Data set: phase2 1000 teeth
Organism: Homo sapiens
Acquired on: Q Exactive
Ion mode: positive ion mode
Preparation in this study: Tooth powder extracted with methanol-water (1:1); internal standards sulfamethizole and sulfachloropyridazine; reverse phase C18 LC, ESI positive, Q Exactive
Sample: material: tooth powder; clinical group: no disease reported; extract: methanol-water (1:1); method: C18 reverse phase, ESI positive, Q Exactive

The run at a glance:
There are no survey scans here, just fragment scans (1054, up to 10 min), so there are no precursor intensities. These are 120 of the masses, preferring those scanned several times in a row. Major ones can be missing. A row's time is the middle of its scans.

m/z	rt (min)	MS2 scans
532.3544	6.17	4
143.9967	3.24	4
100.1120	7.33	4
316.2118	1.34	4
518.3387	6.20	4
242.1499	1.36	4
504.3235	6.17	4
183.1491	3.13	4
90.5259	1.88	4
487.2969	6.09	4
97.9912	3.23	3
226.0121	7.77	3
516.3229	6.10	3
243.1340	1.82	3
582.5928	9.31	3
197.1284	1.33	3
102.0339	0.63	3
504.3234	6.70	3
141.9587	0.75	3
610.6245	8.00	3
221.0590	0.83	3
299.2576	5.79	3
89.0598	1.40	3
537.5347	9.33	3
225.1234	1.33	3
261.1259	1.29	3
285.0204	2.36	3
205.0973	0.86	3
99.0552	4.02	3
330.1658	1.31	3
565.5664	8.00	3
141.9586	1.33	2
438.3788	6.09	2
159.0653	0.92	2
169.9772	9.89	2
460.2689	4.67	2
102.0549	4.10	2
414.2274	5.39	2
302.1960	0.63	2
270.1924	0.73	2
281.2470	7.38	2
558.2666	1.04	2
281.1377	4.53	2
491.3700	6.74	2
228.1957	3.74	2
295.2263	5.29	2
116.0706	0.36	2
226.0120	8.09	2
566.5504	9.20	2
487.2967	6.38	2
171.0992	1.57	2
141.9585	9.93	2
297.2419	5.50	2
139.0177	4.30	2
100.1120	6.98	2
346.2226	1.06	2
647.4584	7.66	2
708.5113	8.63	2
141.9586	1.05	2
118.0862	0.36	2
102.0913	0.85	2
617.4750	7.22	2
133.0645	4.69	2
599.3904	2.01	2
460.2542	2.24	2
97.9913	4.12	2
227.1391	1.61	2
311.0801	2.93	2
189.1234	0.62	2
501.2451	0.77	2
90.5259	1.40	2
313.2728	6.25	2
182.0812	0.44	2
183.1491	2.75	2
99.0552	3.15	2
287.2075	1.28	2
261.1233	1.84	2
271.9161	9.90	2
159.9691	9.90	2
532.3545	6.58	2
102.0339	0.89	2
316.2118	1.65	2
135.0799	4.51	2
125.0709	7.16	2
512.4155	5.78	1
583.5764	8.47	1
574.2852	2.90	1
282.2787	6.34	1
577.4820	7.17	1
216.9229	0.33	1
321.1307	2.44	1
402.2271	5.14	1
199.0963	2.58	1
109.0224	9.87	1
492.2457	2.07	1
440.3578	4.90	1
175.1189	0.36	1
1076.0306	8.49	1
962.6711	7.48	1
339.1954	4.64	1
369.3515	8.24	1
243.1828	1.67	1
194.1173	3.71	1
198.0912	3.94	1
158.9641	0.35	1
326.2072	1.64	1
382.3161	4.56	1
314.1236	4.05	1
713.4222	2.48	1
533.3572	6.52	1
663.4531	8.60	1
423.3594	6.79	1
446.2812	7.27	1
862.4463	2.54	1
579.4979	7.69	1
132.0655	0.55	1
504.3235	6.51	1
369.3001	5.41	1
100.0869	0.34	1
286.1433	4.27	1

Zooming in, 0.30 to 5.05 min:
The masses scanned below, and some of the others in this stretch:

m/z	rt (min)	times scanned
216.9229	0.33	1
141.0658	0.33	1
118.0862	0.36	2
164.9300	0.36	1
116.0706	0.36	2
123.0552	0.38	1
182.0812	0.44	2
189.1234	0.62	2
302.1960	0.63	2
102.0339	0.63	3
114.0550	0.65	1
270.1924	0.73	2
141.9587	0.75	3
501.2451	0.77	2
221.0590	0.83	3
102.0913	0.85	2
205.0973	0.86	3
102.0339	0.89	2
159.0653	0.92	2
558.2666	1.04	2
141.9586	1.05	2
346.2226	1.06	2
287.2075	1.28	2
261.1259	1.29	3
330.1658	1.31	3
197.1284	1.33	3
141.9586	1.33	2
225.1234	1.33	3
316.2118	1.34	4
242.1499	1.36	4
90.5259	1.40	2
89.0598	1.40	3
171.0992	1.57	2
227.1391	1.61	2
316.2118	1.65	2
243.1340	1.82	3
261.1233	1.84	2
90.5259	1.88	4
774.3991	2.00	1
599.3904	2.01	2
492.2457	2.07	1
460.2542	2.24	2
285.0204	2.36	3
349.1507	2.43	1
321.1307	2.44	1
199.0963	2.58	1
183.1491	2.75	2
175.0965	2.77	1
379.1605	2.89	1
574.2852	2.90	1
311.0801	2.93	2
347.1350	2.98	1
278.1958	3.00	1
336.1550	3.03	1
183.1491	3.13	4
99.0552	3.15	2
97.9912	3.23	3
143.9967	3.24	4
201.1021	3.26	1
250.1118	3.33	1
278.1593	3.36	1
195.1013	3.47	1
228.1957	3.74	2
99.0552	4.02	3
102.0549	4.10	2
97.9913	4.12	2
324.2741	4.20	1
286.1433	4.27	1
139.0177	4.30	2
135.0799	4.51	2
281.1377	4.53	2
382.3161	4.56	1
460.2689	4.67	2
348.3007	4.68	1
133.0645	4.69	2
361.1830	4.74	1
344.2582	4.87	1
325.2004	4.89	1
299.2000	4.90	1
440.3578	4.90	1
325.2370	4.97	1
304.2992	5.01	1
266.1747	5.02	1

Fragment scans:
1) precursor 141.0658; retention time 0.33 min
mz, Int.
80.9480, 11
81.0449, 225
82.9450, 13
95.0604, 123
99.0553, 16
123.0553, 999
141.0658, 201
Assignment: Tentatively imidazole propionate, O=C(O)CCc1c[nH]cn1 (C6H8N2O2, [M+H]+). Likely class: Azoles.
Fragment ions:
- 81.0449 C4H5N2+ (loss of C2H4O2)
- 95.0604 C5H7N2+ (loss of CH2O2)
- 123.0553 C6H7N2O+ (loss of H2O)
- 141.0658 C6H9N2O2+ precursor
Possible structures for C6H8N2O2 [M+H]+ (probability):
- imidazole propionate, O=C(O)CCc1c[nH]cn1, p=0.53
- 2-(1,2-dihydropyrazin-2-yl)acetic acid, O=C(O)CC1C=NC=CN1, p=0.05
- none of these, p=0.42

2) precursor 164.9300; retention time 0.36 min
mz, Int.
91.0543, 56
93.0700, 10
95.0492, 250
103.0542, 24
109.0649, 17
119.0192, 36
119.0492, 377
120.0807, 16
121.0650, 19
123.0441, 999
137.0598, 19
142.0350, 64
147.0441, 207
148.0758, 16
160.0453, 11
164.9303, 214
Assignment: Unknown.

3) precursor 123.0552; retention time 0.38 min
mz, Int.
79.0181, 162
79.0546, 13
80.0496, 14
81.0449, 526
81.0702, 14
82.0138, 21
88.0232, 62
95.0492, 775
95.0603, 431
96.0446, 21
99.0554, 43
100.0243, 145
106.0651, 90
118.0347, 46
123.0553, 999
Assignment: Comes out with scan 1, and the two masses fit one molecule, C6H8N2O2, as [M+H]+ there and [M+H-H2O]+ here. So this ion is probably C6H7N2O+.
Fragment ions:
- 79.0181 C5H3O+ (loss of CH4N2)
- 81.0449 C4H5N2+ (loss of C2H2O)
- 95.0603 C5H7N2+ (loss of CO)
- 123.0553 C6H7N2O+ precursor
Possible structures for C6H6N2O [M+H]+ (probability):
- Isonicotinamide, NC(=O)c1ccncc1, p=0.48
- Nicotinamide, NC(=O)c1cccnc1, p=0.11
- none of these, p=0.41

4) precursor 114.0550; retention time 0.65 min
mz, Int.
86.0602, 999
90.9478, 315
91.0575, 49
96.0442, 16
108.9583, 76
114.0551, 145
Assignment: Ion C5H8NO2+, likely [M+H]+ of C5H7NO2; structure open.
Fragment ions:
- 86.0602 C4H8NO+ (loss of CO)
- 114.0551 C5H8NO2+ precursor
Possible structures (probability):
- Glutarimide, O=C1CCCC(=O)N1 as [M+H]+, p=0.06
- 3-methyl-1H-pyrrole-2,5-diol, Cc1cc(O)[nH]c1O as [M+H]+, p=0.04
- N-acetylalanine, CC(=O)NC(C)C(=O)O as [M+H-H2O]+, p=0.03
- 2,4-dimethyl-4H-1,3-oxazol-5-one, CC1=NC(C)C(=O)O1 as [M+H]+, p=0.03
- none of these, p=0.84

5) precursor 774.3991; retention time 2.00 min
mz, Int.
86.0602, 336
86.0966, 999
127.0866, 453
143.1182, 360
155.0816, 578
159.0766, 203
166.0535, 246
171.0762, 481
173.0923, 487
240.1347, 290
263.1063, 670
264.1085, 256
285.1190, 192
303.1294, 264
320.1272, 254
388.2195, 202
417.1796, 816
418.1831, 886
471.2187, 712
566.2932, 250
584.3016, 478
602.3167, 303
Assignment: Low-mass fragments fit 173.0923 C7H13N2O3+, 171.0762 C7H11N2O3+, 159.0766 C6H11N2O3+, 155.0816 C7H11N2O2+, 143.1182 C7H15N2O+, 127.0866 C6H11N2O+, 86.0966 C5H12N+, 86.0602 C4H8NO+. Commonly read as 86.0966 (leucine or isoleucine immonium), though other structures fit.

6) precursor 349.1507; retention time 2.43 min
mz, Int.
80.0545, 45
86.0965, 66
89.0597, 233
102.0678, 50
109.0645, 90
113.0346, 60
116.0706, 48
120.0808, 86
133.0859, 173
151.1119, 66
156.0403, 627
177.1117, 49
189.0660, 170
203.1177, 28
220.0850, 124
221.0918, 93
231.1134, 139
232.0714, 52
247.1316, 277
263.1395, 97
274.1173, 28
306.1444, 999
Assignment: Tentative composition C16H21N4O5+.
Fragment ions:
- 86.0965 C5H12N+
- 89.0597 C4H9O2+
- 109.0645 C7H9O+
- 113.0346 C4H5N2O2+
- 116.0706 C5H10NO2+
- 120.0808 C8H10N+
- 133.0859 C6H13O3+
- 151.1119 C10H15O+
- 156.0403 C5H6N3O3+
- 177.1117 C8H17O4+
- 189.0660 C10H9N2O2+
- 220.0850 C11H12N2O3+•
- 221.0918 C11H13N2O3+
- 231.1134 C13H15N2O2+
- 232.0714 C11H10N3O3+
- 247.1316 C13H17N3O2+•
- 263.1395 C14H19N2O3+ (loss of C2H2N2O2)
- 306.1444 C15H20N3O4+ (loss of HNCO)

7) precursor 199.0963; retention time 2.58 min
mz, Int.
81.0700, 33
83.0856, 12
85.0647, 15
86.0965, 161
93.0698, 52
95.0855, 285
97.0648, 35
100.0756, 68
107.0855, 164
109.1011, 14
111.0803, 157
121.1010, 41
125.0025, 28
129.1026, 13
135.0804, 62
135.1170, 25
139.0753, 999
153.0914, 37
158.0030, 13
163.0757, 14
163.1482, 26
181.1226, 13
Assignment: Losses from the precursor: C2H4O2 to 139.0753. Low-mass fragments fit 135.0804 C9H11O+, 111.0803 C7H11O+, 107.0855 C8H11+, 95.0855 C7H11+, 93.0698 C7H9+.

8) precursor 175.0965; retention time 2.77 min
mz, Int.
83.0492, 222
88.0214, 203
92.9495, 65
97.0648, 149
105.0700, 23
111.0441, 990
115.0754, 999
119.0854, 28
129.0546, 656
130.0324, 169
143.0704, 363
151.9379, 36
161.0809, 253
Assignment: Likely Dimethyl adipate, COC(=O)CCCCC(=O)OC (C8H14O4, [M+H]+). Likely class: Fatty Acyls.
Fragment ions:
- 83.0492 C5H7O+ (loss of C3H8O3)
- 97.0648 C6H9O+ (loss of C2H6O3)
- 111.0441 C6H7O2+
- 115.0754 C6H11O2+ (*CCCCC(=O)OC)
- 129.0546 C6H9O3+ (loss of C2H6O)
- 143.0704 C7H11O3+ (loss of CH4O)
- 161.0809 C7H13O4+ (loss of CH2)
Possible structures for C8H14O4 [M+H]+ (probability):
- Dimethyl adipate, COC(=O)CCCCC(=O)OC, p=0.74
- none of these, p=0.26

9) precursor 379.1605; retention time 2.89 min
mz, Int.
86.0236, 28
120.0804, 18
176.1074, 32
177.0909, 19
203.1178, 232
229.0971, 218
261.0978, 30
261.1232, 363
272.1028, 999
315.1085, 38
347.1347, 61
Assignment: Tentative composition C17H23N4O6+.
Fragment ions:
- 203.1178 C12H15N2O+
- 229.0971 C13H13N2O2+
- 261.1232 C14H17N2O3+
- 272.1028 C14H14N3O3+
- 347.1347 C16H19N4O5+ (loss of CH4O)

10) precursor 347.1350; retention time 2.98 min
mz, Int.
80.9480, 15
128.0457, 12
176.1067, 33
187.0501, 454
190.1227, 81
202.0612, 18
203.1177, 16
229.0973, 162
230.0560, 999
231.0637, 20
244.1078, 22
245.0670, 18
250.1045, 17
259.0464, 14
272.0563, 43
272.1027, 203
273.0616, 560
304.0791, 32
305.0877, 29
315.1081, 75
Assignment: Ion C16H19N4O5+, likely [M+H]+ of C16H18N4O5; structure open.
Fragment ions:
- 187.0501 C10H7N2O2+
- 190.1227 C12H16NO+
- 229.0973 C13H13N2O2+
- 230.0560 C11H8N3O3+
- 272.0563 C14H10NO5+ (loss of C2H9N3)
- 272.1027 C14H14N3O3+ (loss of C2H5NO2)
- 273.0616 C12H9N4O4+ (loss of C4H10O)
- 315.1081 C15H15N4O4+ (loss of CH4O)

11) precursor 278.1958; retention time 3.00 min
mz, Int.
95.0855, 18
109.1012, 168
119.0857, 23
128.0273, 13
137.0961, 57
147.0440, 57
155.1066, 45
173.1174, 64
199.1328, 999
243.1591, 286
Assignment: Ion formula C13H28NO5+; adduct and structure open. Likely class: Fatty Acyls.
Fragment ions:
- 109.1012 C8H13+
- 137.0961 C9H13O+
- 173.1174 C9H17O3+
- 199.1328 C11H19O3+
- 243.1591 C13H23O4+ (loss of H2O + NH3)

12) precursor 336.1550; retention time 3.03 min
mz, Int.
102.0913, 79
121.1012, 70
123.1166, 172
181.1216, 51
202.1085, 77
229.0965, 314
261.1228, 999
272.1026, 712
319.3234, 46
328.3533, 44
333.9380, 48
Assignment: Ion C16H22N3O5+, likely [M+H]+ of C16H21N3O5; structure open.
Fragment ions:
- 102.0913 C5H12NO+
- 121.1012 C9H13+
- 123.1166 C9H15+
- 181.1216 C11H17O2+
- 202.1085 C9H16NO4+
- 229.0965 C13H13N2O2+
- 261.1228 C14H17N2O3+ (loss of C2H5NO2)
- 272.1026 C14H14N3O3+

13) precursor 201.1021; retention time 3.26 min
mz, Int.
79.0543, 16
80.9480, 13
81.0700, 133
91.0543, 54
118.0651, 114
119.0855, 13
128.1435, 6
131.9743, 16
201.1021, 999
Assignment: Ion formula C12H13N2O+; adduct and structure open.
Fragment ions:
- 79.0543 C6H7+
- 81.0700 C6H9+
- 91.0543 C7H7+
- 118.0651 C8H8N+ (loss of C4H5NO)
- 119.0855 C9H11+ (loss of C3H2N2O)
- 201.1021 C12H13N2O+ precursor

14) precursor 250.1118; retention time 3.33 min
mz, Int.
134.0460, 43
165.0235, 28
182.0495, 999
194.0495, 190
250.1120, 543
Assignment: Tentatively N-(3-methylbut-2-enyl)-2-methylsulfanyl-7H-purin-6-amine, CSc1nc(NCC=C(C)C)c2[nH]cnc2n1 (C11H15N5S, [M+H]+).
Fragment ions:
- 134.0460 C5H4N5+
- 182.0495 C6H8N5S+ (loss of C5H8)
- 194.0495 C7H8N5S+ (loss of C4H8)
- 250.1120 C11H16N5S+ precursor
Possible structures for C11H15N5S [M+H]+ (probability):
- N-(3-methylbut-2-enyl)-2-methylsulfanyl-7H-purin-6-amine, CSc1nc(NCC=C(C)C)c2[nH]cnc2n1, p=0.61
- none of these, p=0.39

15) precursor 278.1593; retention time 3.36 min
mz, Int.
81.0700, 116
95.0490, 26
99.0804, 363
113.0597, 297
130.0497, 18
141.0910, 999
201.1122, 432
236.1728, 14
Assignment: Ion formula C12H24NO6+; adduct and structure open.
Fragment ions:
- 81.0700 C6H9+
- 99.0804 C6H11O+
- 113.0597 C6H9O2+
- 141.0910 C8H13O2+
- 201.1122 C10H17O4+ (loss of C2H7NO2)

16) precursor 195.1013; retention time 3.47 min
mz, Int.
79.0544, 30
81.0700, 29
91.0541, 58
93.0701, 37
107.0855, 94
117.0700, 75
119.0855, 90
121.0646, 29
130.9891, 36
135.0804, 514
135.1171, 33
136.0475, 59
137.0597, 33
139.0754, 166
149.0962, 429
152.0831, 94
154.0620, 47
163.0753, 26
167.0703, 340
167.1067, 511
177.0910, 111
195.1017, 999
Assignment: Ion C11H15O3+, likely [M+H]+ of C11H14O3; structure open.
Fragment ions:
- 79.0544 C6H7+
- 81.0700 C6H9+
- 91.0541 C7H7+
- 93.0701 C7H9+
- 107.0855 C8H11+ (loss of C3H4O3)
- 117.0700 C9H9+ (loss of C2H6O3)
- 119.0855 C9H11+ (loss of C2H4O3)
- 121.0646 C8H9O+ (loss of C3H6O2)
- 135.0804 C9H11O+ (loss of C2H4O2)
- 137.0597 C8H9O2+ (loss of C3H6O)
- 139.0754 C8H11O2+ (loss of C3H4O)
- 149.0962 C10H13O+ (loss of CH2O2)
- 152.0831 C9H12O2+•
- 163.0753 C10H11O2+ (loss of CH4O)
- 167.0703 C9H11O3+ (loss of C2H4)
- 167.1067 C10H15O2+ (loss of CO)
- 177.0910 C11H13O2+ (loss of H2O)
- 195.1017 C11H15O3+ precursor

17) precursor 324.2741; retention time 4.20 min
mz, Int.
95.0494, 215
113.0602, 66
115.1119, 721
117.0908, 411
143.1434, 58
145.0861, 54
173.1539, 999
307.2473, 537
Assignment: Ion C16H38NO5+, likely [M+NH4]+ of C16H34O5; structure open. Likely class: Organooxygen compounds.
Fragment ions:
- 95.0494 C6H7O+
- 113.0602 C6H9O2+
- 115.1119 C7H15O+
- 117.0908 C6H13O2+
- 143.1434 C9H19O+
- 145.0861 C7H13O3+
- 173.1539 C10H21O2+
- 307.2473 C16H35O5+ (loss of NH3)
Possible structures for C16H34O5 [M+NH4]+ (probability):
- CCCCOCC(C)OCC(C)OCC(C)OCC(C)O, p=0.45
- 3-[3-[3-(3-butoxypropoxy)propoxy]propoxy]propan-1-ol, CCCCOCCCOCCCOCCCOCCCO, p=0.16
- 2-[2-[2-(2-butoxypropoxy)propoxy]propoxy]propan-1-ol, CCCCOC(C)COC(C)COC(C)COC(C)CO, p=0.04
- none of these, p=0.35

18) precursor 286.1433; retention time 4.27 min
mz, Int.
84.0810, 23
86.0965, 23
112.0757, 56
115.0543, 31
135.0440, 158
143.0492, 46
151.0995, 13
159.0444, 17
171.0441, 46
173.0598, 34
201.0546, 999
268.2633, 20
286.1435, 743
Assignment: [M+H]+, C17H19NO3, O=C(C=CC=Cc1ccc2c(c1)OCO2)N1CCCCC1, Piperine [level 2]. Belongs to Alkaloids and derivatives.
Fragment ions:
- 84.0810 C5H10N+ tetrahydropyridinium (piperidine type)
- 86.0965 C5H12N+ (*N1CCCCC1)
- 112.0757 C6H10NO+ (*C(=O)N1CCCCC1)
- 115.0543 C9H7+
- 135.0440 C8H7O2+
- 143.0492 C10H7O+
- 159.0444 C10H7O2+
- 171.0441 C11H7O2+
- 173.0598 C11H9O2+ (*C=CC=Cc1ccc2c(c1)OCO2)
- 201.0546 C12H9O3+ (*C(=O)C=CC=Cc1ccc2c(c1)OCO2)
- 286.1435 C17H20NO3+ precursor

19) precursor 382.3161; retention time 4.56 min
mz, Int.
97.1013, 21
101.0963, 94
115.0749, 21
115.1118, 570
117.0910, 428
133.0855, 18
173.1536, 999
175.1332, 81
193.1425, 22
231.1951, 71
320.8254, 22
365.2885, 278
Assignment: Ion C19H44NO6+, likely [M+NH4]+ of C19H40O6; structure open. Likely class: Organooxygen compounds.
Fragment ions:
- 101.0963 C6H13O+
- 115.1118 C7H15O+
- 117.0910 C6H13O2+
- 173.1536 C10H21O2+
- 175.1332 C9H19O3+
- 365.2885 C19H41O6+ (loss of NH3)
Possible structures for C19H40O6 [M+NH4]+ (probability):
- 5,8,11,14-tetramethyl-4,7,10,13,16-pentaoxaicosan-2-ol, CCCCOCC(C)OCC(C)OCC(C)OCC(C)OCC(C)O, p=0.47
- CCCCOC(C)COC(C)COC(C)COC(C)COC(C)CO, p=0.11
- CC(C)COC(C)COC(C)COC(C)COC(C)COC(C)CO, p=0.09
- none of these, p=0.33

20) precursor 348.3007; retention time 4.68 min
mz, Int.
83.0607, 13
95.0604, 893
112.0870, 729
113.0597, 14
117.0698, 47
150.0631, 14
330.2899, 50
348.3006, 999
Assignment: Ion C21H38N3O+, likely [M+H]+ of C21H37N3O; structure open. Likely class: Fatty Acyls.
Fragment ions:
- 95.0604 C5H7N2+
- 112.0870 C5H10N3+
- 117.0698 C9H9+
- 330.2899 C21H36N3+ (loss of H2O)
- 348.3006 C21H38N3O+ precursor

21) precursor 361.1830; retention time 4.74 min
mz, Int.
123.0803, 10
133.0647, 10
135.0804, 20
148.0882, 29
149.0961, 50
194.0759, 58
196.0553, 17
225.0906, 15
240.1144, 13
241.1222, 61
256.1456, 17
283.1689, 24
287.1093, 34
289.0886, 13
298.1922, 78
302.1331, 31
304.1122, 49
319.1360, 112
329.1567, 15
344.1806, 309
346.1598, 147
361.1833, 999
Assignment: Losses from the precursor: C3H6 to 319.1360. Formula candidates: C21H29O3S+, score 0.87. If C21H29O3S+: peaks explained: 329.1567 C20H25O2S+, 319.1360 C18H23O3S+, 289.0886 C16H17O3S+, 287.1093 C17H19O2S+, 283.1689 C19H23O2+, 241.1222 C16H17O2+, 225.0906 C15H13O2+, 149.0961 C10H13O+, 135.0804 C9H11O+.

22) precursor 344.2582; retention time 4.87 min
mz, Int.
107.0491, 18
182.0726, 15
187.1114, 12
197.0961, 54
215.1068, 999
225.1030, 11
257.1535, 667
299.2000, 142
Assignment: Tentative composition C22H34NO2+.
Fragment ions:
- 215.1068 C14H15O2+
- 257.1535 C17H21O2+ (loss of C5H13N)
- 299.2000 C20H27O2+ (loss of C2H7N)

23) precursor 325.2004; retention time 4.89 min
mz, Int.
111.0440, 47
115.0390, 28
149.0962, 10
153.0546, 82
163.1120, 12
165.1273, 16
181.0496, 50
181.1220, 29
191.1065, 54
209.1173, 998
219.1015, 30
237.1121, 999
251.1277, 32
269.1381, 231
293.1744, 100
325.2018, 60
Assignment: Tentative composition C18H29O5+.
Fragment ions:
- 111.0440 C6H7O2+
- 153.0546 C8H9O3+
- 181.0496 C9H9O4+
- 191.1065 C12H15O2+
- 209.1173 C12H17O3+
- 237.1121 C13H17O4+ (loss of C5H12O)
- 269.1381 C14H21O5+ (loss of C4H8)
- 293.1744 C17H25O4+ (loss of CH4O)
- 325.2018 C18H29O5+ precursor

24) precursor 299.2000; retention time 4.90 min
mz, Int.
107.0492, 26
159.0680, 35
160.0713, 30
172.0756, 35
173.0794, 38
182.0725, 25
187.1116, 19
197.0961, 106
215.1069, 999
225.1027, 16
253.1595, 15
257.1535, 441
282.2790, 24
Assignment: Tentative composition C20H27O2+.
Fragment ions:
- 197.0961 C14H13O+
- 215.1069 C14H15O2+ (loss of C6H12)
- 257.1535 C17H21O2+ (loss of C3H6)

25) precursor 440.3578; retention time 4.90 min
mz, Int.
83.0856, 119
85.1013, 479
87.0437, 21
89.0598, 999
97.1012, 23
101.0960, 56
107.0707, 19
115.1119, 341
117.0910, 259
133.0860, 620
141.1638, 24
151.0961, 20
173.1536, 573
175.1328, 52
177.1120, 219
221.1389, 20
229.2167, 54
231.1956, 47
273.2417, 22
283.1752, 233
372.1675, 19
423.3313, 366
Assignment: Ion C22H50NO7+, likely [M+NH4]+ of C22H46O7; structure open. Likely class: Organooxygen compounds.
Fragment ions:
- 83.0856 C6H11+
- 85.1013 C6H13+
- 89.0598 C4H9O2+
- 101.0960 C6H13O+
- 115.1119 C7H15O+
- 117.0910 C6H13O2+
- 133.0860 C6H13O3+
- 173.1536 C10H21O2+
- 175.1328 C9H19O3+
- 177.1120 C8H17O4+
- 229.2167 C14H29O2+
- 231.1956 C13H27O3+
- 283.1752 C12H27O7+
- 423.3313 C22H47O7+ (loss of NH3)
Possible structures for C22H46O7 [M+NH4]+ (probability):
- CCCCCCCCCCOCCOCCOCCOCCOCCOCCO, p=0.44
- CC(C)CCCCCCCOCCOCCOCCOCCOCCOCCO, p=0.05
- none of these, p=0.51

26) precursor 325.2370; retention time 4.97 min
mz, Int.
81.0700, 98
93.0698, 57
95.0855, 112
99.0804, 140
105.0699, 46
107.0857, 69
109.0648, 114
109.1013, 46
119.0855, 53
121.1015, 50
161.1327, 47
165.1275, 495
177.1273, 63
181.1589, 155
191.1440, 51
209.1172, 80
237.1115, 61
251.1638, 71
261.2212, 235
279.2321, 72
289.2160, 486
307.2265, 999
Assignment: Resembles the [M+H]+ spectrum of FA 18:2;O (m/z 297.2424); the precursor differs by +CO. Formula C19H32O4, [M+H]+. The link is tentative.
Fragment ions:
- 81.0700 C6H9+
- 93.0698 C7H9+
- 95.0855 C7H11+
- 99.0804 C6H11O+
- 105.0699 C8H9+
- 107.0857 C8H11+
- 109.0648 C7H9O+
- 109.1013 C8H13+
- 119.0855 C9H11+
- 121.1015 C9H13+
- 161.1327 C12H17+
- 165.1275 C11H17O+
- 177.1273 C12H17O+
- 181.1589 C12H21O+
- 191.1440 C13H19O+
- 251.1638 C15H23O3+ (loss of C4H10O)
- 261.2212 C18H29O+ (loss of CH2O2 + H2O)
- 279.2321 C18H31O2+ (loss of CH2O2)
- 289.2160 C19H29O2+ (loss of 2 H2O)
- 307.2265 C19H31O3+ (loss of H2O)

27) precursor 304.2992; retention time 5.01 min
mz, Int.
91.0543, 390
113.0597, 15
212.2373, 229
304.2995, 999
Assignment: Benzododecinium, CCCCCCCCCCCC[N+](C)(C)Cc1ccccc1 or a close isomer (C21H38N, [M]+). Likely class: Benzene and substituted derivatives.
Fragment ions:
- 91.0543 C7H7+
- 212.2373 C14H30N+ (loss of C7H8)
- 304.2995 C21H38N+ precursor

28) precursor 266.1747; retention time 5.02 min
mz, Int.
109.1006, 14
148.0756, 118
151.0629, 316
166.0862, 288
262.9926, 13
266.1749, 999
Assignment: Ion C15H24NO3+, likely [M+H]+ of C15H23NO3; structure open. Likely class: Benzene and substituted derivatives.
Fragment ions:
- 109.1006 C8H13+
- 148.0756 C9H10NO+
- 151.0629 C8H9NO2+•
- 166.0862 C9H12NO2+
- 266.1749 C15H24NO3+ precursor
Possible structures for C15H23NO3 [M+H]+ (probability):
- 2-butoxyethyl 4-(dimethylamino)benzoate, CCCCOCCOC(=O)c1ccc(N(C)C)cc1, p=0.46
- 6-hydroxyhexyl 4-(dimethylamino)benzoate, CN(C)c1ccc(C(=O)OCCCCCCO)cc1, p=0.23
- none of these, p=0.31

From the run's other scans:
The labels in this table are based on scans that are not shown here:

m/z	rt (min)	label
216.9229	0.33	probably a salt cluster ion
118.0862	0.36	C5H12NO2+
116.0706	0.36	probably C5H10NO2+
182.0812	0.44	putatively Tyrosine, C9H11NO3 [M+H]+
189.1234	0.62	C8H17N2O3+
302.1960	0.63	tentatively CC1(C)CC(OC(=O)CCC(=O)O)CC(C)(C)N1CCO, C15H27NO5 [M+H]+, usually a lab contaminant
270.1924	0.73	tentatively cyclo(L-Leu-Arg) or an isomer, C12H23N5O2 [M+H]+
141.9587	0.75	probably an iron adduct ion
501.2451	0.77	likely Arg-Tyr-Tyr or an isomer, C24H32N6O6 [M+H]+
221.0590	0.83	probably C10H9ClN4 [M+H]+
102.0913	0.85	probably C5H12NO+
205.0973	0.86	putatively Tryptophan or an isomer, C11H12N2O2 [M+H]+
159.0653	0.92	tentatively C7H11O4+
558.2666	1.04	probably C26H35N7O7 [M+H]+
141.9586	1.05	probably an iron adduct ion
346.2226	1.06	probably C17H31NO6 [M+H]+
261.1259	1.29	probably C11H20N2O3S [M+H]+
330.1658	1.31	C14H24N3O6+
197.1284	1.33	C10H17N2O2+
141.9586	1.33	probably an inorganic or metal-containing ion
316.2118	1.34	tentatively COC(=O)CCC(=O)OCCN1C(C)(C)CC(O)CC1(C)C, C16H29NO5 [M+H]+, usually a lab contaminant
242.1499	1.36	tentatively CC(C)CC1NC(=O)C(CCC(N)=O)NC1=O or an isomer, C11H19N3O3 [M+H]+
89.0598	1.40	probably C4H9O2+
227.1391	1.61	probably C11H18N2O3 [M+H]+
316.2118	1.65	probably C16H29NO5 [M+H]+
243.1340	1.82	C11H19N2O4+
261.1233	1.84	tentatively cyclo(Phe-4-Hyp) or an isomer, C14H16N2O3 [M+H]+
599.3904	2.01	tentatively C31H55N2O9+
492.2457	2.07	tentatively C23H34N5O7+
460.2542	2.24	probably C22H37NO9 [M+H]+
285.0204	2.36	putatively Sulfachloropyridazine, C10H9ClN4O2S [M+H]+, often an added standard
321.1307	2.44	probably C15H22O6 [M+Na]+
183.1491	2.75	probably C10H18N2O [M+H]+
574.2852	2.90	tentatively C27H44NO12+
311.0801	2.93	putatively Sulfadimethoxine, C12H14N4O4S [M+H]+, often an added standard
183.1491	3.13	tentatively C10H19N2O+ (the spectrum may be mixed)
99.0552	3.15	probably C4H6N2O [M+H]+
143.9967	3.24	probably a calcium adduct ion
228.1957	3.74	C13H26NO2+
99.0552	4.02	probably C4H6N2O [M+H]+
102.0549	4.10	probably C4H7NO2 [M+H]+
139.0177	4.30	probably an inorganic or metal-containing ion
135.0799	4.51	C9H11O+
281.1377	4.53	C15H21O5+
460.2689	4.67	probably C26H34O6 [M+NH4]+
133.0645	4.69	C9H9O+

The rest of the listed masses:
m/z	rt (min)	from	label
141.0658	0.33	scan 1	tentatively imidazole propionate, C6H8N2O2 [M+H]+
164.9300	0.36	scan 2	unknown
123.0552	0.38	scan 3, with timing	probably [M+H-H2O]+ of the molecule that gives 141.0658 (tentatively imidazole propionate)
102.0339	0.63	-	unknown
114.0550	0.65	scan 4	probably C5H7NO2 [M+H]+
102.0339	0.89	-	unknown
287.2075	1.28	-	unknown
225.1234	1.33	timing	probably [M+H-NH3]+ of the molecule that gives 242.1499 (tentatively CC(C)CC1NC(=O)C(CCC(N)=O)NC1=O or an isomer)
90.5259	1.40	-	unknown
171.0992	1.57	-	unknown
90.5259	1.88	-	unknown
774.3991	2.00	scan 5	unknown
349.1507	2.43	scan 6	tentatively C16H21N4O5+
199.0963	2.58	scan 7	unknown
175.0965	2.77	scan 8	likely Dimethyl adipate, C8H14O4 [M+H]+, usually a lab contaminant
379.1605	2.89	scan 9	tentatively C17H23N4O6+
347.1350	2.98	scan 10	probably C16H18N4O5 [M+H]+
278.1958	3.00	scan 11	C13H28NO5+
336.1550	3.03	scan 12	probably C16H21N3O5 [M+H]+
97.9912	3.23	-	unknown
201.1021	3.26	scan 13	C12H13N2O+
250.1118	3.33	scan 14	tentatively N-(3-methylbut-2-enyl)-2-methylsulfanyl-7H-purin-6-amine, C11H15N5S [M+H]+
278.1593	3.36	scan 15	C12H24NO6+
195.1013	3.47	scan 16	probably C11H14O3 [M+H]+
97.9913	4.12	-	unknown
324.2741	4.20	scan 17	probably C16H34O5 [M+NH4]+
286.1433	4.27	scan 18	putatively Piperine, C17H19NO3 [M+H]+
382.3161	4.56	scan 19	probably C19H40O6 [M+NH4]+
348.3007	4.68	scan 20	probably C21H37N3O [M+H]+
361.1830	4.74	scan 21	unknown
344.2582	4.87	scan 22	tentatively C22H34NO2+
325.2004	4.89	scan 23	tentatively C18H29O5+
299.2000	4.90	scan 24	tentatively C20H27O2+
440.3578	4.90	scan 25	probably C22H46O7 [M+NH4]+
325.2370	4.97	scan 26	probably C19H32O4 [M+H]+
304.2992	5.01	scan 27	Benzododecinium or an isomer, C21H38N [M]+, usually a lab contaminant
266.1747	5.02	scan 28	probably C15H23NO3 [M+H]+

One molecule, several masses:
- At 0.33 min, 2 masses probably come from one molecule, tentatively imidazole propionate (C6H8N2O2): 141.0658 [M+H]+ and 123.0552 [M+H-H2O]+.
- At 1.36 min, 2 masses probably come from one molecule, tentatively CC(C)CC1NC(=O)C(CCC(N)=O)NC1=O or an isomer (C11H19N3O3): 242.1499 [M+H]+ and 225.1234 [M+H-NH3]+.